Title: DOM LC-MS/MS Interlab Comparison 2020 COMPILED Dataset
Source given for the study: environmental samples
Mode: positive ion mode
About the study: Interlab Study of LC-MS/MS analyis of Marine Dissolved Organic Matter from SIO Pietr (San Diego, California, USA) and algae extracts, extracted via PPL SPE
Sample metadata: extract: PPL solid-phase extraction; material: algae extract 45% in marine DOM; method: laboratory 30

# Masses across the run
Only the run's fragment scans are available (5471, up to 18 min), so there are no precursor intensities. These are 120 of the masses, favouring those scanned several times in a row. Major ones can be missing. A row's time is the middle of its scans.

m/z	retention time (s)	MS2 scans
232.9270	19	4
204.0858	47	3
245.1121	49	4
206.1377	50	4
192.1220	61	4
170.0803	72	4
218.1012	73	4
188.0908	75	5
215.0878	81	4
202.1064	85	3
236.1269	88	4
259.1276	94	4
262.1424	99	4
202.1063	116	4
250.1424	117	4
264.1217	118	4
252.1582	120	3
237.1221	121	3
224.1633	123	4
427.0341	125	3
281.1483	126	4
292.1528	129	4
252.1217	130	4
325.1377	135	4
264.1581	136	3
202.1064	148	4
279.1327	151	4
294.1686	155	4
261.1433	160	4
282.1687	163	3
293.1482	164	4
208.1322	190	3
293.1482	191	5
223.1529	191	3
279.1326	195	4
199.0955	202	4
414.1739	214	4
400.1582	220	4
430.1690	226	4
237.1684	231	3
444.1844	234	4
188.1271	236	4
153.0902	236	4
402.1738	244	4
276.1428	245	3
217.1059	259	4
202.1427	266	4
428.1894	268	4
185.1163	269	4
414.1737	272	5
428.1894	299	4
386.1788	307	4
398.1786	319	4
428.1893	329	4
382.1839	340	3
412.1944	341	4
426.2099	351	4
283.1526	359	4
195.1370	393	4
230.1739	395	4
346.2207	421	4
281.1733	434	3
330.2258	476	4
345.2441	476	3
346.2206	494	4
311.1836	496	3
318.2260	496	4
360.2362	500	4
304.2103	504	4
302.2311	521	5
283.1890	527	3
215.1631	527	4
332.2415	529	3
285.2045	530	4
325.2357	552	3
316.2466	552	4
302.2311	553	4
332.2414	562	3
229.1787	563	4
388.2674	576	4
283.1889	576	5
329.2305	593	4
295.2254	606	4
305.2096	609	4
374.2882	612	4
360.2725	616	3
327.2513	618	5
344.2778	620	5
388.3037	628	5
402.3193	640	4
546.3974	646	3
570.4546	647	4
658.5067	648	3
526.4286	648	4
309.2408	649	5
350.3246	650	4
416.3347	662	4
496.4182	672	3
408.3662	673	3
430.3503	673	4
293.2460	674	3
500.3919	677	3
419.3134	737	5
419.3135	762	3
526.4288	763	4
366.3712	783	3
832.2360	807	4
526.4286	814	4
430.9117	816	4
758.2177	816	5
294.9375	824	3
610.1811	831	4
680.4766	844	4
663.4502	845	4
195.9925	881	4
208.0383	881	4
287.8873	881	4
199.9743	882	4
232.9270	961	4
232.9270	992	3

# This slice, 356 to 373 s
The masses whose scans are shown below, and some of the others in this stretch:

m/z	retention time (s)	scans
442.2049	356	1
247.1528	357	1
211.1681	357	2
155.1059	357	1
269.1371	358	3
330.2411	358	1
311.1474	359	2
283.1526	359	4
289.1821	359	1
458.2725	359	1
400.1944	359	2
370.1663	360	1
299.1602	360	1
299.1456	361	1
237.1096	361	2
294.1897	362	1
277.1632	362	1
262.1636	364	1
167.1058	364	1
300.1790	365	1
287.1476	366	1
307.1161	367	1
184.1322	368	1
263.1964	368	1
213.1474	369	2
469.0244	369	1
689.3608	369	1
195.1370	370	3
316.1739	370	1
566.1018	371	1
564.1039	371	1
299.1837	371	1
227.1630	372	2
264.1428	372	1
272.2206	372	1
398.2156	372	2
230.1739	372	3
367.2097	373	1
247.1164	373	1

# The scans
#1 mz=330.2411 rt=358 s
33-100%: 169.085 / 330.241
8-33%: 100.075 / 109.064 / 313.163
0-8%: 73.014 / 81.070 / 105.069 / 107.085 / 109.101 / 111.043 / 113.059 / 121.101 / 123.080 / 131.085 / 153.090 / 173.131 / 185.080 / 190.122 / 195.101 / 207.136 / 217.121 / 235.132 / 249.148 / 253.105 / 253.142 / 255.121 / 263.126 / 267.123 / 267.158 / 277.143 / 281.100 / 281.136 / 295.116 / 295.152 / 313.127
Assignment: By mass alone: 173.131 C13H17+, 153.090 C9H13O2+, 131.085 C10H11+, 123.080 C8H11O+, 113.059 C6H9O2+, 111.043 C6H7O2+, 109.101 C8H13+, 109.064 C7H9O+, 105.069 C8H9+, 100.075 C5H10NO+, 81.070 C6H9+.

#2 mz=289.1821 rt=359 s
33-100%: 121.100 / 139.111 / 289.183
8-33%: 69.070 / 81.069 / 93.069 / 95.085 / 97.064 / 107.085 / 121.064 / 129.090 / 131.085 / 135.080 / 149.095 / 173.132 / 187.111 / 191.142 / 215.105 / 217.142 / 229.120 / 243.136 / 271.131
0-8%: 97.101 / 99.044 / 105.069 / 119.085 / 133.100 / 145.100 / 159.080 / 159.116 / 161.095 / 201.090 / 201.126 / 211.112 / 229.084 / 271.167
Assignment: Best ion formula, uncertain: C14H26NO5+. The selected precursor is its M+1 isotope peak. (p = 0.59)

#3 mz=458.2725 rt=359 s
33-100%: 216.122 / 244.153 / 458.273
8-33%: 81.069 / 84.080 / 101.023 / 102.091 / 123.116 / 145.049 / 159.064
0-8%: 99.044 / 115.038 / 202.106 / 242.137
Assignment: Tentatively CCCOC(=O)CCC(=O)OC1CC(C)(C)N(CCOC(=O)CCC(=O)OC)C(C)(C)C1 (C23H39NO8, [M+H]+). (p = 0.64). Likely class: Carboxylic acids and derivatives.
Fragment ions:
- 458.273 precursor
- 244.153 C12H22NO4+
- 242.137 C12H20NO4+
- 216.122 C10H18NO4+
- 202.106 C9H16NO4+
- 159.064 C7H11O4+
- 145.049 C6H9O4+
- 123.116 C9H15+
- 115.038 C5H7O3+
- 102.091 C5H12NO+
- 101.023 C4H5O3+
- 99.044 C5H7O2+
- 84.080 C5H10N+
- 81.069 C6H9+
Possible structures for C23H39NO8 [M+H]+ (probability):
- CCCOC(=O)CCC(=O)OC1CC(C)(C)N(CCOC(=O)CCC(=O)OC)C(C)(C)C1, p=64%
- something else, p=36%

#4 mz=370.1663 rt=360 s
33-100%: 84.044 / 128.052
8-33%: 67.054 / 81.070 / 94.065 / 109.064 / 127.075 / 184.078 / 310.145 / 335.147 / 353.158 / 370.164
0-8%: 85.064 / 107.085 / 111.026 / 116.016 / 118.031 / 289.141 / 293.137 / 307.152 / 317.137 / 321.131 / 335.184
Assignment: C18H28NO5S+; most likely C18H27NO5S as [M+H]+. No structure assigned. (p = 0.81).
Fragment ions:
- 370.164 precursor
- 310.145 C16H24NO3S+ loss of C2H4O2
- 307.152 C17H23O5+ loss of CH5NS
- 293.137 C16H21O5+ loss of C2H7NS
- 289.141 C17H21O4+
- 184.078 C9H14NOS+
- 128.052 C6H10NS+
- 127.075 C7H11O2+
- 118.031 C4H8NOS+
- 116.016 C4H6NOS+
- 111.026 C6H7S+
- 109.064 C7H9O+
- 107.085 C8H11+
- 94.065 C6H8N+
- 85.064 C5H9O+
- 84.044 C4H6NO+
- 81.070 C6H9+
- 67.054 C5H7+

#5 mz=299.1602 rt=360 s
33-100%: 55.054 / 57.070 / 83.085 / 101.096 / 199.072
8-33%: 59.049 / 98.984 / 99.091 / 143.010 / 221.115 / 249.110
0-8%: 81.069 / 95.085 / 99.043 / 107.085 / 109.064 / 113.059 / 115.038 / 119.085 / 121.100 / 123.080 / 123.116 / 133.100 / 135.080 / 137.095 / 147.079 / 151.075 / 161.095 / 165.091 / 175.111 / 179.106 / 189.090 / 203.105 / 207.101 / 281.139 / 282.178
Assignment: Likely Bis(2-butoxyethyl) hydrogen phosphate, CCCCOCCOP(=O)(O)OCCOCCCC or a close isomer (C12H27O6P, [M+H]+). (p = 0.84).
Fragment ions:
- 199.072 C6H16O5P+
- 179.106 C11H15O2+
- 165.091 C10H13O2+
- 161.095 C11H13O+
- 151.075 C9H11O2+
- 147.079 C10H11O+
- 143.010 C2H8O5P+
- 137.095 C9H13O+
- 135.080 C9H11O+
- 133.100 C10H13+
- 123.116 C9H15+
- 123.080 C8H11O+
- 121.100 C9H13+
- 119.085 C9H11+
- 115.038 C5H7O3+
- 113.059 C6H9O2+
- 109.064 C7H9O+
- 107.085 C8H11+
- 101.096 C6H13O+
- 99.043 C5H7O2+
- 98.984 H4O4P+
- 95.085 C7H11+
- 83.085 C6H11+
- 81.069 C6H9+
- 59.049 C3H7O+
- 57.070 C4H9+
- 55.054 C4H7+
Possible structures for C12H27O6P [M+H]+ (probability):
- Bis(2-butoxyethyl) hydrogen phosphate, CCCCOCCOP(=O)(O)OCCOCCCC, p=43%
- something else, p=57%

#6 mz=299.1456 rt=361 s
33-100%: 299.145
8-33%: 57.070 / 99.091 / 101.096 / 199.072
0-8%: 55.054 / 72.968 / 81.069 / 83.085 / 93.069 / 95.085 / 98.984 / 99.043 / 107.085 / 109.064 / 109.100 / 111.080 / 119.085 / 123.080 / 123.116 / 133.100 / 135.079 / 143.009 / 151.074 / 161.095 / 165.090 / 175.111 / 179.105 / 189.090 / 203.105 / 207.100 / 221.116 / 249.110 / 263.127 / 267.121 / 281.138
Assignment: C13H24NaO6+; most likely C13H24O6 as [M+Na]+. No structure assigned. Another ion of the same compound would help confirm this. (p = 0.85).
Fragment ions:
- 299.145 precursor
- 221.116 C13H17O3+
- 207.100 C12H15O3+
- 203.105 C13H15O2+
- 189.090 C12H13O2+
- 179.105 C11H15O2+
- 175.111 C12H15O+
- 165.090 C10H13O2+
- 161.095 C11H13O+
- 151.074 C9H11O2+
- 135.079 C9H11O+
- 133.100 C10H13+
- 123.116 C9H15+
- 123.080 C8H11O+
- 119.085 C9H11+
- 111.080 C7H11O+
- 109.100 C8H13+
- 109.064 C7H9O+
- 107.085 C8H11+
- 101.096 C6H13O+
- 99.043 C5H7O2+
- 95.085 C7H11+
- 93.069 C7H9+
- 83.085 C6H11+
- 81.069 C6H9+
- 57.070 C4H9+
- 55.054 C4H7+

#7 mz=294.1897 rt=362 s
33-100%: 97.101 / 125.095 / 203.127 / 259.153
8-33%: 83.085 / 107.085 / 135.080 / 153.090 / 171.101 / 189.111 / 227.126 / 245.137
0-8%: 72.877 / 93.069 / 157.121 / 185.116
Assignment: Elutes with scan 6, and together they fit one molecule, C13H24O6, as [M+Na]+ there and [M+NH4]+ here. The ion is then C13H28NO6+.
Fragment ions:
- 259.153 C13H23O5+ loss of H2O + NH3
- 245.137 C12H21O5+
- 227.126 C12H19O4+
- 203.127 C10H19O4+ loss of C3H9NO2
- 189.111 C9H17O4+
- 185.116 C10H17O3+
- 157.121 C9H17O2+
- 153.090 C9H13O2+
- 135.080 C9H11O+
- 125.095 C8H13O+
- 107.085 C8H11+
- 97.101 C7H13+
- 93.069 C7H9+
- 83.085 C6H11+
Possible structures for C13H24O6 [M+NH4]+ (probability):
- 9-O-(2,3-dihydroxypropyl) 1-O-methyl nonanedioate, COC(=O)CCCCCCCC(=O)OCC(O)CO (in silico), p=9%
- COC(=O)CCCCCCCC(=O)OC(CO)CO (in silico), p=3%
- something else, p=88%

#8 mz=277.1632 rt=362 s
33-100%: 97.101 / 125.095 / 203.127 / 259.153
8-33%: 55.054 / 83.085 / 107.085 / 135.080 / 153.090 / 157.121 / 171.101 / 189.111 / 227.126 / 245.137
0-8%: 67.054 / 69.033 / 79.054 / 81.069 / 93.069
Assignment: Comes out with scan 6, and the two masses fit one molecule, C13H24O6, as [M+Na]+ there and [M+H]+ here. So this ion is probably C13H25O6+.
Fragment ions:
- 259.153 C13H23O5+ loss of H2O
- 245.137 C12H21O5+ loss of CH4O
- 227.126 C12H19O4+
- 203.127 C10H19O4+ loss of C3H6O2
- 189.111 C9H17O4+ loss of C4H8O2
- 171.101 C9H15O3+
- 157.121 C9H17O2+
- 135.080 C9H11O+
- 125.095 C8H13O+
- 107.085 C8H11+
- 97.101 C7H13+
- 93.069 C7H9+
- 83.085 C6H11+
- 81.069 C6H9+
- 79.054 C6H7+
- 69.033 C4H5O+
- 67.054 C5H7+
- 55.054 C4H7+
Possible structures for C13H24O6 [M+H]+ (probability):
- 9-O-(2,3-dihydroxypropyl) 1-O-methyl nonanedioate, COC(=O)CCCCCCCC(=O)OCC(O)CO (in silico), p=14%
- something else, p=86%

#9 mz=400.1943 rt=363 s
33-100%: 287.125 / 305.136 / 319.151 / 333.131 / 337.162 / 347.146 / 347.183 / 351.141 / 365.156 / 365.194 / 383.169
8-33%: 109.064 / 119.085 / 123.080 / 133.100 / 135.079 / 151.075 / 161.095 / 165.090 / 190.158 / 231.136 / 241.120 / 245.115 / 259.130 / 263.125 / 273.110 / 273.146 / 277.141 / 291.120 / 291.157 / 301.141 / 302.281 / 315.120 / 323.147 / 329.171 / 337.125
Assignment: Composition C19H30NO8+; not identified further. (p = 1.00).
Fragment ions:
- 383.169 C19H27O8+ loss of NH3
- 333.131 C18H21O6+
- 323.147 C17H23O6+ loss of C2H7NO2
- 319.151 C18H23O5+
- 315.120 C18H19O5+
- 305.136 C17H21O5+
- 301.141 C18H21O4+
- 291.157 C17H23O4+
- 287.125 C17H19O4+
- 277.141 C16H21O4+
- 273.110 C16H17O4+
- 241.120 C16H17O2+
- 231.136 C15H19O2+
- 190.158 C13H20N+
- 165.090 C10H13O2+
- 161.095 C11H13O+
- 151.075 C9H11O2+
- 135.079 C9H11O+
- 133.100 C10H13+
- 123.080 C8H11O+
- 119.085 C9H11+
- 109.064 C7H9O+

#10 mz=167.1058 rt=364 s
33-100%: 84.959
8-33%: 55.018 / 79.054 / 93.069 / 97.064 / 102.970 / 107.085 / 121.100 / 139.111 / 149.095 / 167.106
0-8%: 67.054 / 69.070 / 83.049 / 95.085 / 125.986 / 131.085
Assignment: Composition C10H15O2+; not identified further. Some main peaks are unassigned, so the spectrum may be mixed.

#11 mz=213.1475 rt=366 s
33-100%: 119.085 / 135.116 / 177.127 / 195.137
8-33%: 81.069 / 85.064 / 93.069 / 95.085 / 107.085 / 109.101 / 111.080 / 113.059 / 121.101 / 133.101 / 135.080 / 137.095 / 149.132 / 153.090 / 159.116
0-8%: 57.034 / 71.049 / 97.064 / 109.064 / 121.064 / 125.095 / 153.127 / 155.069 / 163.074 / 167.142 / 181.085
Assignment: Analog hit: Loliolide | CC1(C)CC(O)CC2(C)OC(=O)C=C12 | [M+H]+ | delta +16.0313 | +CH4. Ion C12H21O3+, neutral C12H20O3. The formula is firmer than the structure.
Fragment ions:
- 195.137 C12H19O2+ loss of H2O
- 177.127 C12H17O+ loss of 2 H2O
- 167.142 C11H19O+ loss of CH2O2
- 159.116 C12H15+ loss of 3 H2O
- 153.127 C10H17O+ loss of C2H4O2
- 153.090 C9H13O2+ loss of C3H8O
- 149.132 C11H17+ loss of CH2O2 + H2O
- 137.095 C9H13O+ loss of C3H8O2
- 135.116 C10H15+ loss of C2H6O3
- 135.080 C9H11O+
- 133.101 C10H13+
- 125.095 C8H13O+ loss of C4H8O2
- 121.101 C9H13+ loss of C3H8O3
- 119.085 C9H11+
- 113.059 C6H9O2+
- 111.080 C7H11O+
- 109.101 C8H13+
- 109.064 C7H9O+
- 107.085 C8H11+
- 95.085 C7H11+
- 93.069 C7H9+
- 81.069 C6H9+

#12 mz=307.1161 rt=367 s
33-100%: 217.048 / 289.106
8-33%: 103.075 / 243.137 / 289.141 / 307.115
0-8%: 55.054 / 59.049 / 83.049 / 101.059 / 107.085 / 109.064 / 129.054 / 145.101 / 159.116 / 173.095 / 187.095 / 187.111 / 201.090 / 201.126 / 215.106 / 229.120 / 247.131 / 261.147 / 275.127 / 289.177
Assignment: C16H19O6+; most likely C16H18O6 as [M+H]+. No structure assigned. A better scan would help confirm this. (p = 0.79).
Fragment ions:
- 307.115 precursor
- 289.106 C16H17O5+ loss of H2O
- 229.120 C15H17O2+ loss of CH2O4
- 217.048 C12H9O4+ loss of C4H10O2
- 215.106 C14H15O2+ loss of C2H4O4
- 201.126 C14H17O+
- 201.090 C13H13O2+
- 187.111 C13H15O+
- 187.095 C9H15O4+
- 173.095 C12H13O+
- 159.116 C12H15+
- 145.101 C11H13+
- 129.054 C6H9O3+
- 109.064 C7H9O+
- 107.085 C8H11+
- 103.075 C5H11O2+
- 101.059 C5H9O2+
- 83.049 C5H7O+
- 59.049 C3H7O+
- 55.054 C4H7+

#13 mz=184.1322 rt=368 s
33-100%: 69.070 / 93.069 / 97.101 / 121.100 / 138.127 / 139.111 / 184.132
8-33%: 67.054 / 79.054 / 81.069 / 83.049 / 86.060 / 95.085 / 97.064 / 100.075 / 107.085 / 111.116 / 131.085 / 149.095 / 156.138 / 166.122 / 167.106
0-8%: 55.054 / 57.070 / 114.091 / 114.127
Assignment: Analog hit: Sebacic acid | O=C(O)CCCCCCCCC(=O)O | [M+H-H2O]+ | delta -0.9840 | +HN -O. Ion formula C10H18NO2+. The scaffold is a hypothesis.
Fragment ions:
- 184.132 precursor
- 167.106 C10H15O2+ loss of NH3
- 166.122 C10H16NO+ loss of H2O
- 156.138 C9H18NO+ loss of CO
- 149.095 C10H13O+ loss of H2O + NH3
- 139.111 C9H15O+ loss of CH3NO
- 138.127 C9H16N+ loss of CH2O2
- 131.085 C10H11+ loss of 2 H2O + NH3
- 121.100 C9H13+ loss of CH5NO2
- 111.116 C8H15+ loss of C2H3NO2
- 107.085 C8H11+ loss of C2H7NO2
- 97.101 C7H13+ loss of C3H5NO2
- 97.064 C6H9O+ loss of C4H9NO
- 95.085 C7H11+ loss of C3H7NO2
- 93.069 C7H9+ loss of C3H9NO2
- 83.049 C5H7O+
- 81.069 C6H9+
- 79.054 C6H7+
- 69.070 C5H9+
- 67.054 C5H7+

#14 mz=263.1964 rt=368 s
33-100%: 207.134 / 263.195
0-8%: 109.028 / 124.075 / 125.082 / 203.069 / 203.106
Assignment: Ranked ion formulas (unconfirmed): C13H23N6+, score 0.10. Neutral losses: C4H8 to 207.134. By mass alone: 125.082 C5H9N4+.

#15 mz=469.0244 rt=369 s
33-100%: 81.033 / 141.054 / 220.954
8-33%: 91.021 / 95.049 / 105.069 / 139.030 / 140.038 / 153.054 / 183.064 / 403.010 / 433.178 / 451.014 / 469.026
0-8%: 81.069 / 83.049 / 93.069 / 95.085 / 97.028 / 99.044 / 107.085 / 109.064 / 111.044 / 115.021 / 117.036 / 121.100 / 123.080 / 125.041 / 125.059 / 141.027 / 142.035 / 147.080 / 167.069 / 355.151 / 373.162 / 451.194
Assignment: Neutral losses: H2O to 451.014. By mass alone: 153.054 C8H9O3+, 141.054 C7H9O3+, 125.059 C7H9O2+, 123.080 C8H11O+, 121.100 C9H13+, 111.044 C6H7O2+, 109.064 C7H9O+, 107.085 C8H11+, 105.069 C8H9+, 99.044 C5H7O2+, 97.028 C5H5O2+, 95.085 C7H11+, 95.049 C6H7O+, 93.069 C7H9+, 83.049 C5H7O+, 81.069 C6H9+, 81.033 C5H5O+.

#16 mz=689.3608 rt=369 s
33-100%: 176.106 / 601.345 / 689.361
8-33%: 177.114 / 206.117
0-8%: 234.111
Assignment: Ranked ion formulas (unconfirmed): C36H53N2O11+, score 0.26.

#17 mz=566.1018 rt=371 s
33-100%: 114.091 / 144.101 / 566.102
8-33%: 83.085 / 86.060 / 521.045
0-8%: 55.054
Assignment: Neutral losses: C2H7N to 521.045. By mass alone: 144.101 C7H14NO2+, 114.091 C6H12NO+, 86.060 C4H8NO+, 83.085 C6H11+, 55.054 C4H7+.

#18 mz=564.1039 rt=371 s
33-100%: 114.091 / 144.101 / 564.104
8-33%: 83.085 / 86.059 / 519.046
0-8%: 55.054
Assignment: By mass alone: 144.101 C7H14NO2+, 114.091 C6H12NO+, 86.059 C4H8NO+, 83.085 C6H11+, 55.054 C4H7+.

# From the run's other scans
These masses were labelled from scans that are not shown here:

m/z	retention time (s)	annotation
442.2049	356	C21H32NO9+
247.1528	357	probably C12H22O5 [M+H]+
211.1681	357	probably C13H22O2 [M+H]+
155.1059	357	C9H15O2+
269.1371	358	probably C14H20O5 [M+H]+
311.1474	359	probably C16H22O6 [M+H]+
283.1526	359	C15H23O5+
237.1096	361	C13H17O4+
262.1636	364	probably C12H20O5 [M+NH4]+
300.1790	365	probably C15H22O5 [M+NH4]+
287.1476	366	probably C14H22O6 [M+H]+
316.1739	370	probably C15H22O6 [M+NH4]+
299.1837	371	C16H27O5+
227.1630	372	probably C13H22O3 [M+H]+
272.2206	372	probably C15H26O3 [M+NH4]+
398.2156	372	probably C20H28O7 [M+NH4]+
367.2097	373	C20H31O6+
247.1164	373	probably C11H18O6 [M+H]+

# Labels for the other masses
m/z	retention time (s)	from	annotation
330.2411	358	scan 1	no label
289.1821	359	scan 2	perhaps an isotope peak of C14H26NO5+
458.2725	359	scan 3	tentatively CCCOC(=O)CCC(=O)OC1CC(C)(C)N(CCOC(=O)CCC(=O)OC)C(C)(C)C1, C23H39NO8 [M+H]+, usually a lab contaminant
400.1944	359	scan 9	C19H30NO8+
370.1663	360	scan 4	probably C18H27NO5S [M+H]+
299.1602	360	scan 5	likely Bis(2-butoxyethyl) hydrogen phosphate or an isomer, C12H27O6P [M+H]+, usually a lab contaminant
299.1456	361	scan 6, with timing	probably [M+Na]+ of the molecule that gives 277.1632 (C13H24O6)
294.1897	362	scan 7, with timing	probably [M+NH4]+ of the molecule that gives 277.1632 (C13H24O6)
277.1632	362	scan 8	probably C13H24O6 [M+H]+
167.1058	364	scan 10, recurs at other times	probably C10H15O2+ (the spectrum may be mixed) (perhaps background, or a peak's tail)
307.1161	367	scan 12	probably C16H18O6 [M+H]+
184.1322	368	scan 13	C10H18NO2+
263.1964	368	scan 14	no label
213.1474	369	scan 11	probably C12H20O3 [M+H]+
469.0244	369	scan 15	no label
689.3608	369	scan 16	no label
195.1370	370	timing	probably [M+H-H2O]+ of the molecule that gives 213.1474 (C12H20O3)
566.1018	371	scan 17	no label
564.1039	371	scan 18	no label
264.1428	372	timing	probably [M+NH4]+ of the molecule that gives 247.1164 (C11H18O6)
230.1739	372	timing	probably [M+NH4]+ of the molecule that gives 213.1474 (C12H20O3)

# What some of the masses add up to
- At 362 s, 3 masses probably come from one molecule, C13H24O6: 277.1632 [M+H]+, 299.1456 [M+Na]+ and 294.1897 [M+NH4]+.
- At 369 s, 3 masses probably come from one molecule, C12H20O3: 213.1474 [M+H]+, 230.1739 [M+NH4]+ and 195.1370 [M+H-H2O]+.
- At 373 s, 2 masses probably come from one molecule, C11H18O6: 247.1164 [M+H]+ and 264.1428 [M+NH4]+.